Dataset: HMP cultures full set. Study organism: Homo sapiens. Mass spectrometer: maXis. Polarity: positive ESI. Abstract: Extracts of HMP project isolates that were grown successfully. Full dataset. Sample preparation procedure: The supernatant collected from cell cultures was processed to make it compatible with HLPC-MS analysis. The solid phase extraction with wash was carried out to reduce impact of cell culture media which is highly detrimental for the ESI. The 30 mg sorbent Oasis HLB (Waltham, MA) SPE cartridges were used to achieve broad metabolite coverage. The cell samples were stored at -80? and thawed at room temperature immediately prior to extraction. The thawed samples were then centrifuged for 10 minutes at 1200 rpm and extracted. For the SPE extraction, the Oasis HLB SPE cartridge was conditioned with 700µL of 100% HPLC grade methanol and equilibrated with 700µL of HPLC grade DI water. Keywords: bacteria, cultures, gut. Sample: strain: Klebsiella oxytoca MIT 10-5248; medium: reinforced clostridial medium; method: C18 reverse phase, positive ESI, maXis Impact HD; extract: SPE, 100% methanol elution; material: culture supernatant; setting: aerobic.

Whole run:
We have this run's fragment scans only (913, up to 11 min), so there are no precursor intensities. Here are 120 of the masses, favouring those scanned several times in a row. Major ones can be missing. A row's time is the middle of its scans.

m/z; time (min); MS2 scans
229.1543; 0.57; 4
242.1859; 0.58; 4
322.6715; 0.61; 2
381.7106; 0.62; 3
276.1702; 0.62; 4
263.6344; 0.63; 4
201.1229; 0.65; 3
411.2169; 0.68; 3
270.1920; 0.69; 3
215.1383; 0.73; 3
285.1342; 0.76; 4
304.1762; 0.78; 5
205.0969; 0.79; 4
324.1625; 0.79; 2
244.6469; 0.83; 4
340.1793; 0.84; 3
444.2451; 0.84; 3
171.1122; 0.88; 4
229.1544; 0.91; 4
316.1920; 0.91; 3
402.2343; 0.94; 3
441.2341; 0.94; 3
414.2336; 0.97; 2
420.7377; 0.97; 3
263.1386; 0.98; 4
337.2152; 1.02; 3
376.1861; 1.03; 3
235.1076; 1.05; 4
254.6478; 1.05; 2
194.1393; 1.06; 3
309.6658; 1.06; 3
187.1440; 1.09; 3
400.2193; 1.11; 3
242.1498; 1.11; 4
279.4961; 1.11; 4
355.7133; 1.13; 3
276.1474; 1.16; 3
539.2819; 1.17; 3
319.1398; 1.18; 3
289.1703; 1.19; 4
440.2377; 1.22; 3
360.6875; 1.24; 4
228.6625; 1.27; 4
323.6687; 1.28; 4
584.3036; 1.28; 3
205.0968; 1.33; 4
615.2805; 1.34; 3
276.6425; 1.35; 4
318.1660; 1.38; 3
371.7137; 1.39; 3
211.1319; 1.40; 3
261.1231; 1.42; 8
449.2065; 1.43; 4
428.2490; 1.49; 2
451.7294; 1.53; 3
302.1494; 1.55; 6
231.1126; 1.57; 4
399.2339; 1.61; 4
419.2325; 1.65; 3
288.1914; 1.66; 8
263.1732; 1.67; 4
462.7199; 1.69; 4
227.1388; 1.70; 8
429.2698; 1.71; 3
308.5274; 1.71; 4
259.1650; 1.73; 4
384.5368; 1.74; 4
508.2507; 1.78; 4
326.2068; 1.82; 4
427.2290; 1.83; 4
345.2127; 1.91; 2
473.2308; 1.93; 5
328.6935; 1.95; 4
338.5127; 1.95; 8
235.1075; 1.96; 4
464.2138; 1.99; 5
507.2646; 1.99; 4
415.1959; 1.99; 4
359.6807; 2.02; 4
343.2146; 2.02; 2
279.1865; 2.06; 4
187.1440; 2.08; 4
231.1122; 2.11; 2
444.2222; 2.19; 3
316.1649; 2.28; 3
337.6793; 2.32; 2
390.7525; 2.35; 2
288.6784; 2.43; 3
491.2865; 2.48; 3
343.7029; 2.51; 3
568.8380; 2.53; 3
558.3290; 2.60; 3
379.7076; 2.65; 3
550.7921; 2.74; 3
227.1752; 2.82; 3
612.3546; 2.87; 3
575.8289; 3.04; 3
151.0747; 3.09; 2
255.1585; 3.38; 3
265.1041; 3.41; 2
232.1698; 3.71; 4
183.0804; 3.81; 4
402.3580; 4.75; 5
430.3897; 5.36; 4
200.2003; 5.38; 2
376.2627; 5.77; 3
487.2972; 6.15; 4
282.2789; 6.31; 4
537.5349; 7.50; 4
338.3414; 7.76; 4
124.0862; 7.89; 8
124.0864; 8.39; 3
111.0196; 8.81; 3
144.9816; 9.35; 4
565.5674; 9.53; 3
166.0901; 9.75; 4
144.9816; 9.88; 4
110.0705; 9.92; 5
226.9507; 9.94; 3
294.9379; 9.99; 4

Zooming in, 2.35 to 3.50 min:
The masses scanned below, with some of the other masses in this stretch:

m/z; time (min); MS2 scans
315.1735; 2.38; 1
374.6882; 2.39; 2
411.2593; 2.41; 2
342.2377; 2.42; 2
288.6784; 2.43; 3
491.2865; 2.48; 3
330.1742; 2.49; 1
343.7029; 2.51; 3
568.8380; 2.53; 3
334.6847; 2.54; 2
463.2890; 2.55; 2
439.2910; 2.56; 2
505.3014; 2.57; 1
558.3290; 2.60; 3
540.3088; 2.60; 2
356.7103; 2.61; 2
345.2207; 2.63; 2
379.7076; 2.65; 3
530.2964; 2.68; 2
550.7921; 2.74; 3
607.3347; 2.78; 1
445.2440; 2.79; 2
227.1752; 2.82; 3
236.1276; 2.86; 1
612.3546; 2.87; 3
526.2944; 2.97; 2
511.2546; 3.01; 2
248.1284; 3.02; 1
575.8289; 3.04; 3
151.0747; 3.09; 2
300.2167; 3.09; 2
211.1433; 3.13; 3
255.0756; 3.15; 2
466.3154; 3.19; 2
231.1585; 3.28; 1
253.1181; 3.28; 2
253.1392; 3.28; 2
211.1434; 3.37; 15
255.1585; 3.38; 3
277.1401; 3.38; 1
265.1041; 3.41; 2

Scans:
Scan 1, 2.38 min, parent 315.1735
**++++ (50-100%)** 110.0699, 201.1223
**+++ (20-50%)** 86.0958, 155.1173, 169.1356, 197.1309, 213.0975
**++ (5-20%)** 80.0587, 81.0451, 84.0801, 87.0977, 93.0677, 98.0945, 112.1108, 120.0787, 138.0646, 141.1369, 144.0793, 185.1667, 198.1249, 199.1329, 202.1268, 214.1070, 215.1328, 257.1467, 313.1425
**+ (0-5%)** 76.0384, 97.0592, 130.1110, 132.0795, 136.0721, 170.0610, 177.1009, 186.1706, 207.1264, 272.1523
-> Fragments with one fitting formula: 141.1369 C8H17N2+, 112.1108 C7H14N+, 86.0958 C5H12N+, 84.0801 C5H10N+, 81.0451 C4H5N2+.

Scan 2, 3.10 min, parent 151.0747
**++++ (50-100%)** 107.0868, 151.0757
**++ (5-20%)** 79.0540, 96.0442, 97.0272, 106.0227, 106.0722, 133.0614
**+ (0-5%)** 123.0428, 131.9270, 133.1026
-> The ion is C9H11O2+. A better scan would help confirm this.

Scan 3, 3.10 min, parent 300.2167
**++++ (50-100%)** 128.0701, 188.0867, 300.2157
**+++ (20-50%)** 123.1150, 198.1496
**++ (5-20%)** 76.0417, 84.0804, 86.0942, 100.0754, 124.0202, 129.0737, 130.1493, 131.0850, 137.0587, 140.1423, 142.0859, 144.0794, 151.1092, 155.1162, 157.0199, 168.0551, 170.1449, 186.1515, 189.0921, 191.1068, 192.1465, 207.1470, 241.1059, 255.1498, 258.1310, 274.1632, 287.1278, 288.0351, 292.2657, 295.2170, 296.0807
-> C16H30NO4+; most likely C16H29NO4 as [M+H]+. No structure assigned.

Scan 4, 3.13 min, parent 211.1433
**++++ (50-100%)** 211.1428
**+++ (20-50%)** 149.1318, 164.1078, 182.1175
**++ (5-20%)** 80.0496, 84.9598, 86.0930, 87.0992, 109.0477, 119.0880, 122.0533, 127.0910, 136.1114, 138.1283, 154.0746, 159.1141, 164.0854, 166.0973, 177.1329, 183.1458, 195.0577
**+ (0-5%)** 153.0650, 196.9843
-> Best ion formula, uncertain: C11H19N2O2+.

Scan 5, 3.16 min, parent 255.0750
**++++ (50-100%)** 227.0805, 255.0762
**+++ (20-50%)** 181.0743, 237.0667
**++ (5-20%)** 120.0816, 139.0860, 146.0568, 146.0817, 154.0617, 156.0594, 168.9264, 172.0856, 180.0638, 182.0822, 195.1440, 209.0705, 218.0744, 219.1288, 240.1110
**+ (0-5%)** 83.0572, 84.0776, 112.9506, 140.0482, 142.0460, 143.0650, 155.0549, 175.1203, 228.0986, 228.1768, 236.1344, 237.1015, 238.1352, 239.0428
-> Best ion formula, uncertain: C14H11N2O3+.
Fragment ions: 140.0482 C10H6N+ | 181.0743 C12H9N2+ (C2H2O3 lost) | 182.0822 C12H10N2+• | 209.0705 C13H9N2O+ (CH2O2 lost) | 227.0805 C13H11N2O2+ (CO lost) | 239.0428 C13H7N2O3+ (CH4 lost) | 255.0762 C14H11N2O3+ precursor

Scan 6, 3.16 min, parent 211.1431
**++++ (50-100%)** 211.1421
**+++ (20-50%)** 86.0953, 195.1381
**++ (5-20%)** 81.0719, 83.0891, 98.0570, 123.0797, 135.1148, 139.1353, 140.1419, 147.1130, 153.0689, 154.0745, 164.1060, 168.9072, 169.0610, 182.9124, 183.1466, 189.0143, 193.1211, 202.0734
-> The ion is C11H19N2O2+. A better scan would help confirm this.

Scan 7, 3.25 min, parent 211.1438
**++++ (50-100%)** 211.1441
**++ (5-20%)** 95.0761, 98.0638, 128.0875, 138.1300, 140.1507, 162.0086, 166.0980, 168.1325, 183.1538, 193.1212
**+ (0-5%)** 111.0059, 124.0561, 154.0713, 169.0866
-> The ion is C11H19N2O2+.

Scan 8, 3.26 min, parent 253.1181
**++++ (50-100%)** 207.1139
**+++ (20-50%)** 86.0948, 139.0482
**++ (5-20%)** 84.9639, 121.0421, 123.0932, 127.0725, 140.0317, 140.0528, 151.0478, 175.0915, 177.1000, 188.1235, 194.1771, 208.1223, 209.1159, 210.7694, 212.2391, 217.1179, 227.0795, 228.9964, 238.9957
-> The ion is C12H17N2O4+. A better scan would help confirm this.

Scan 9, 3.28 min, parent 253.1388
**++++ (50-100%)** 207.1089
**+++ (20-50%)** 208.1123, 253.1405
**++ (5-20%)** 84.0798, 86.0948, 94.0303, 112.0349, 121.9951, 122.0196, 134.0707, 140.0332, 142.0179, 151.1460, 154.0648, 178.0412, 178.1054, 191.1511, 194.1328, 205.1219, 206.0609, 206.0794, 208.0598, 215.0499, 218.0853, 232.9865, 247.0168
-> Fragments with one fitting formula: 86.0948 C5H12N+, 84.0798 C5H10N+.

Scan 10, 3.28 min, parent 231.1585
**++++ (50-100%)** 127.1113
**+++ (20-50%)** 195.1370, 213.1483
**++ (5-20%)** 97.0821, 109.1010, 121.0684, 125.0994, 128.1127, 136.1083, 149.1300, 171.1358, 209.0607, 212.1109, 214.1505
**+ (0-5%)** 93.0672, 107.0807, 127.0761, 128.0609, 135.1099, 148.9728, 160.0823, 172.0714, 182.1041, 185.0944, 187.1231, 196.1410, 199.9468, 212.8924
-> C12H23O4+; most likely C12H22O4 as [M+H]+. No structure assigned.
Fragment ions: 109.1010 C8H13+ | 127.1113 C8H15O+ | 195.1370 C12H19O2+ (2 H2O lost) | 213.1483 C12H21O3+ (H2O lost)

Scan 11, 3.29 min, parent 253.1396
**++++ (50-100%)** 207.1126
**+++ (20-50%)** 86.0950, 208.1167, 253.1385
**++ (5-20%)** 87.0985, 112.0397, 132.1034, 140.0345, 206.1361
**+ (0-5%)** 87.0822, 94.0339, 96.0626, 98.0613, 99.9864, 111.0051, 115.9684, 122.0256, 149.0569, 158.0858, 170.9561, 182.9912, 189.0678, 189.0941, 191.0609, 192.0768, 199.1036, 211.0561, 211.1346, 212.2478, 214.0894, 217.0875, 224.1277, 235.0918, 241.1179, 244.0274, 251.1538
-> Appears at about the same time as scan 10, and the two masses fit one molecule, C12H22O4, as [M+H]+ there and [M+Na]+ here. Without that clue: Fragments with one fitting formula: 86.0950 C5H12N+.

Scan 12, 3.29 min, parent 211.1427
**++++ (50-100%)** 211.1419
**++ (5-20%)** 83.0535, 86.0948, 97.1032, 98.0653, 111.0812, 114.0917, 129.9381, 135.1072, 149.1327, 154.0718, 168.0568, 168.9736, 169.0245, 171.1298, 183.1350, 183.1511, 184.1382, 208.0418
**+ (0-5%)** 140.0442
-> The ion is C11H19N2O2+. A better scan would help confirm this.

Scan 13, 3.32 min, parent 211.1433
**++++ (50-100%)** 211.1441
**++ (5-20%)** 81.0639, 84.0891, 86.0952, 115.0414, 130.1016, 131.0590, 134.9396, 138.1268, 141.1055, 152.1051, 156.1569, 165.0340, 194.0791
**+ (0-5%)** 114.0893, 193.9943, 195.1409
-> The ion is C11H19N2O2+. A better scan would help confirm this.

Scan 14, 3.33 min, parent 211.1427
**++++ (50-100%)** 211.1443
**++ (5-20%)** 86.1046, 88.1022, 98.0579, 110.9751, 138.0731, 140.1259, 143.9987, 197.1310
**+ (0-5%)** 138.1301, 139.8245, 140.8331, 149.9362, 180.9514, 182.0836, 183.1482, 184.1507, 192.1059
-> The ion is C11H19N2O2+. A better scan would help confirm this.

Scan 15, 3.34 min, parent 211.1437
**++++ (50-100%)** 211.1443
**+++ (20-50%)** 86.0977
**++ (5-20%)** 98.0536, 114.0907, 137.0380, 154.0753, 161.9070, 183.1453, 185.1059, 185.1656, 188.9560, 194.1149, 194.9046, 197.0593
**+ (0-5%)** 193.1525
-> C11H19N2O2+; most likely C11H18N2O2 as [M+H]+. No structure assigned.

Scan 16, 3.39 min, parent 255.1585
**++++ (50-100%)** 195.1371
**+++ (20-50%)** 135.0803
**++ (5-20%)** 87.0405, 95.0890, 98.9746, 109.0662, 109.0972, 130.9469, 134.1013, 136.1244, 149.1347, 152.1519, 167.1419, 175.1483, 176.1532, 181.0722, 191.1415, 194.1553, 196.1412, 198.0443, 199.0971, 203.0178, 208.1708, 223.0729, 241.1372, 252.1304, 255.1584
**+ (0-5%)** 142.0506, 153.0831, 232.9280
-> Best ion formula, uncertain: C14H23O4+.
Fragment ions: 135.0803 C9H11O+ | 167.1419 C11H19O+ (C3H4O3 lost) | 175.1483 C13H19+ (CH4O4 lost) | 191.1415 C13H19O+ (CH2O2 + H2O lost) | 195.1371 C12H19O2+ (C2H4O2 lost) | 199.0971 C10H15O4+ (C4H8 lost) | 255.1584 C14H23O4+ precursor

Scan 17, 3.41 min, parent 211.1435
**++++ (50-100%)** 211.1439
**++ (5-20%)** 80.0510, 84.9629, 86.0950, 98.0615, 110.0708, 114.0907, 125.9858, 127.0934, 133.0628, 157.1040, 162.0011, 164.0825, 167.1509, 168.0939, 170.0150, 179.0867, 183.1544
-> The ion is C11H19N2O2+. A better scan would help confirm this.

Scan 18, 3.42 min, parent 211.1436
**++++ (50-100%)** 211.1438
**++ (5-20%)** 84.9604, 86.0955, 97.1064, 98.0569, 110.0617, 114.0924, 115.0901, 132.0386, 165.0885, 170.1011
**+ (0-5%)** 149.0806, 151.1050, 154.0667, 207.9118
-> C11H19N2O2+; most likely C11H18N2O2 as [M+H]+. No structure assigned.

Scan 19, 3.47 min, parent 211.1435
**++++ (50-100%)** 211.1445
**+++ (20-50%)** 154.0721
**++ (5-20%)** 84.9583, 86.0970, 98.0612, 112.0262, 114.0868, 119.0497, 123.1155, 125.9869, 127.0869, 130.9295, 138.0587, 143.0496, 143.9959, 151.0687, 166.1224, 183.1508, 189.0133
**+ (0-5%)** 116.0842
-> Tentatively Cyclo(proline-leucine), CC(C)CC1NC(=O)C2CCCN2C1=O or a related isomer (C11H18N2O2, [M+H]+). Likely class: Carboxylic acids and derivatives.
Fragment ions: 86.0970 C5H12N+ | 112.0262 C4H4N2O2+• | 119.0497 C8H7O+ | 123.1155 C9H15+ (C2H4N2O2 lost) | 127.0869 C6H11N2O+ (C5H8O lost) | 154.0721 C7H10N2O2+• | 166.1224 C10H16NO+ (CH3NO lost) | 211.1445 C11H19N2O2+ precursor
Possible structures for C11H18N2O2 [M+H]+ (probability): Cyclo(proline-leucine), CC(C)CC1NC(=O)C2CCCN2C1=O (0.43) | CCCCC1NC(=O)C2CCCN2C1=O (0.03) | none of these (0.54)

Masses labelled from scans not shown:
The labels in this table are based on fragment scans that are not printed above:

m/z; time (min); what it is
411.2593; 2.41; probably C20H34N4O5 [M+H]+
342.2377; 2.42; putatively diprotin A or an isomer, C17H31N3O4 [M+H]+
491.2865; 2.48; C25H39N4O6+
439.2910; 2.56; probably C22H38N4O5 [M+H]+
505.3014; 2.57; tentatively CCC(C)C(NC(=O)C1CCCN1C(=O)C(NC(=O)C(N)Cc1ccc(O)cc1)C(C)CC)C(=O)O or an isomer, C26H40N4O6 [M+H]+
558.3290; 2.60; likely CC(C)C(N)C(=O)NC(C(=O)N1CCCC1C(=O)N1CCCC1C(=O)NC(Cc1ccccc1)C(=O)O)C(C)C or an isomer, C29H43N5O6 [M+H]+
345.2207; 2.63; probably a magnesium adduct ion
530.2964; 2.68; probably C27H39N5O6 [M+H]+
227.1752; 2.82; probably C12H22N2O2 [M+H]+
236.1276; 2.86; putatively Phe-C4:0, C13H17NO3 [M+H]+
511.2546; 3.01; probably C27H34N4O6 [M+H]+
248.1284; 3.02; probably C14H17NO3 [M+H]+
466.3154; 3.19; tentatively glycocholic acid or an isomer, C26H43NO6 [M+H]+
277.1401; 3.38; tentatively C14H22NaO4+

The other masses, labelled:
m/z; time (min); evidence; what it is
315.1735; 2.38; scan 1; not assigned
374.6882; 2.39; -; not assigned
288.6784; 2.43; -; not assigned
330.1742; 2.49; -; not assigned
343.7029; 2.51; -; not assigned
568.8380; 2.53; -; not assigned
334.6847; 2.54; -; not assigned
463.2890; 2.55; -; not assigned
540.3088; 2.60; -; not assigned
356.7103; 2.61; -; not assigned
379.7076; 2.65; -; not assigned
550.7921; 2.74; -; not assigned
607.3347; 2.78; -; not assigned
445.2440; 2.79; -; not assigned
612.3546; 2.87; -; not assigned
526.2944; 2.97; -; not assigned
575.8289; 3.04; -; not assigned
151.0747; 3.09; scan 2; probably C9H11O2+
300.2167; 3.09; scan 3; probably C16H29NO4 [M+H]+
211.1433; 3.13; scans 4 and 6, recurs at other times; tentatively C11H19N2O2+ (perhaps background, or a peak's tail)
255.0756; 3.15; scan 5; tentatively C14H11N2O3+
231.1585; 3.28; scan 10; probably C12H22O4 [M+H]+
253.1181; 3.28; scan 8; probably C12H17N2O4+
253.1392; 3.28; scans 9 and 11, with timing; probably [M+Na]+ of the molecule that gives 231.1585 (C12H22O4)
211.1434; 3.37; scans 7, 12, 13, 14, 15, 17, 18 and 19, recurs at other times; tentatively Cyclo(proline-leucine) or an isomer, C11H18N2O2 [M+H]+ (perhaps background, or a peak's tail)
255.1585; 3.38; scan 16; tentatively C14H23O4+
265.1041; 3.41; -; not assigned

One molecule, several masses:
- At 3.28 min, 2 masses probably come from one molecule, C12H22O4: 231.1585 [M+H]+ and 253.1392 [M+Na]+.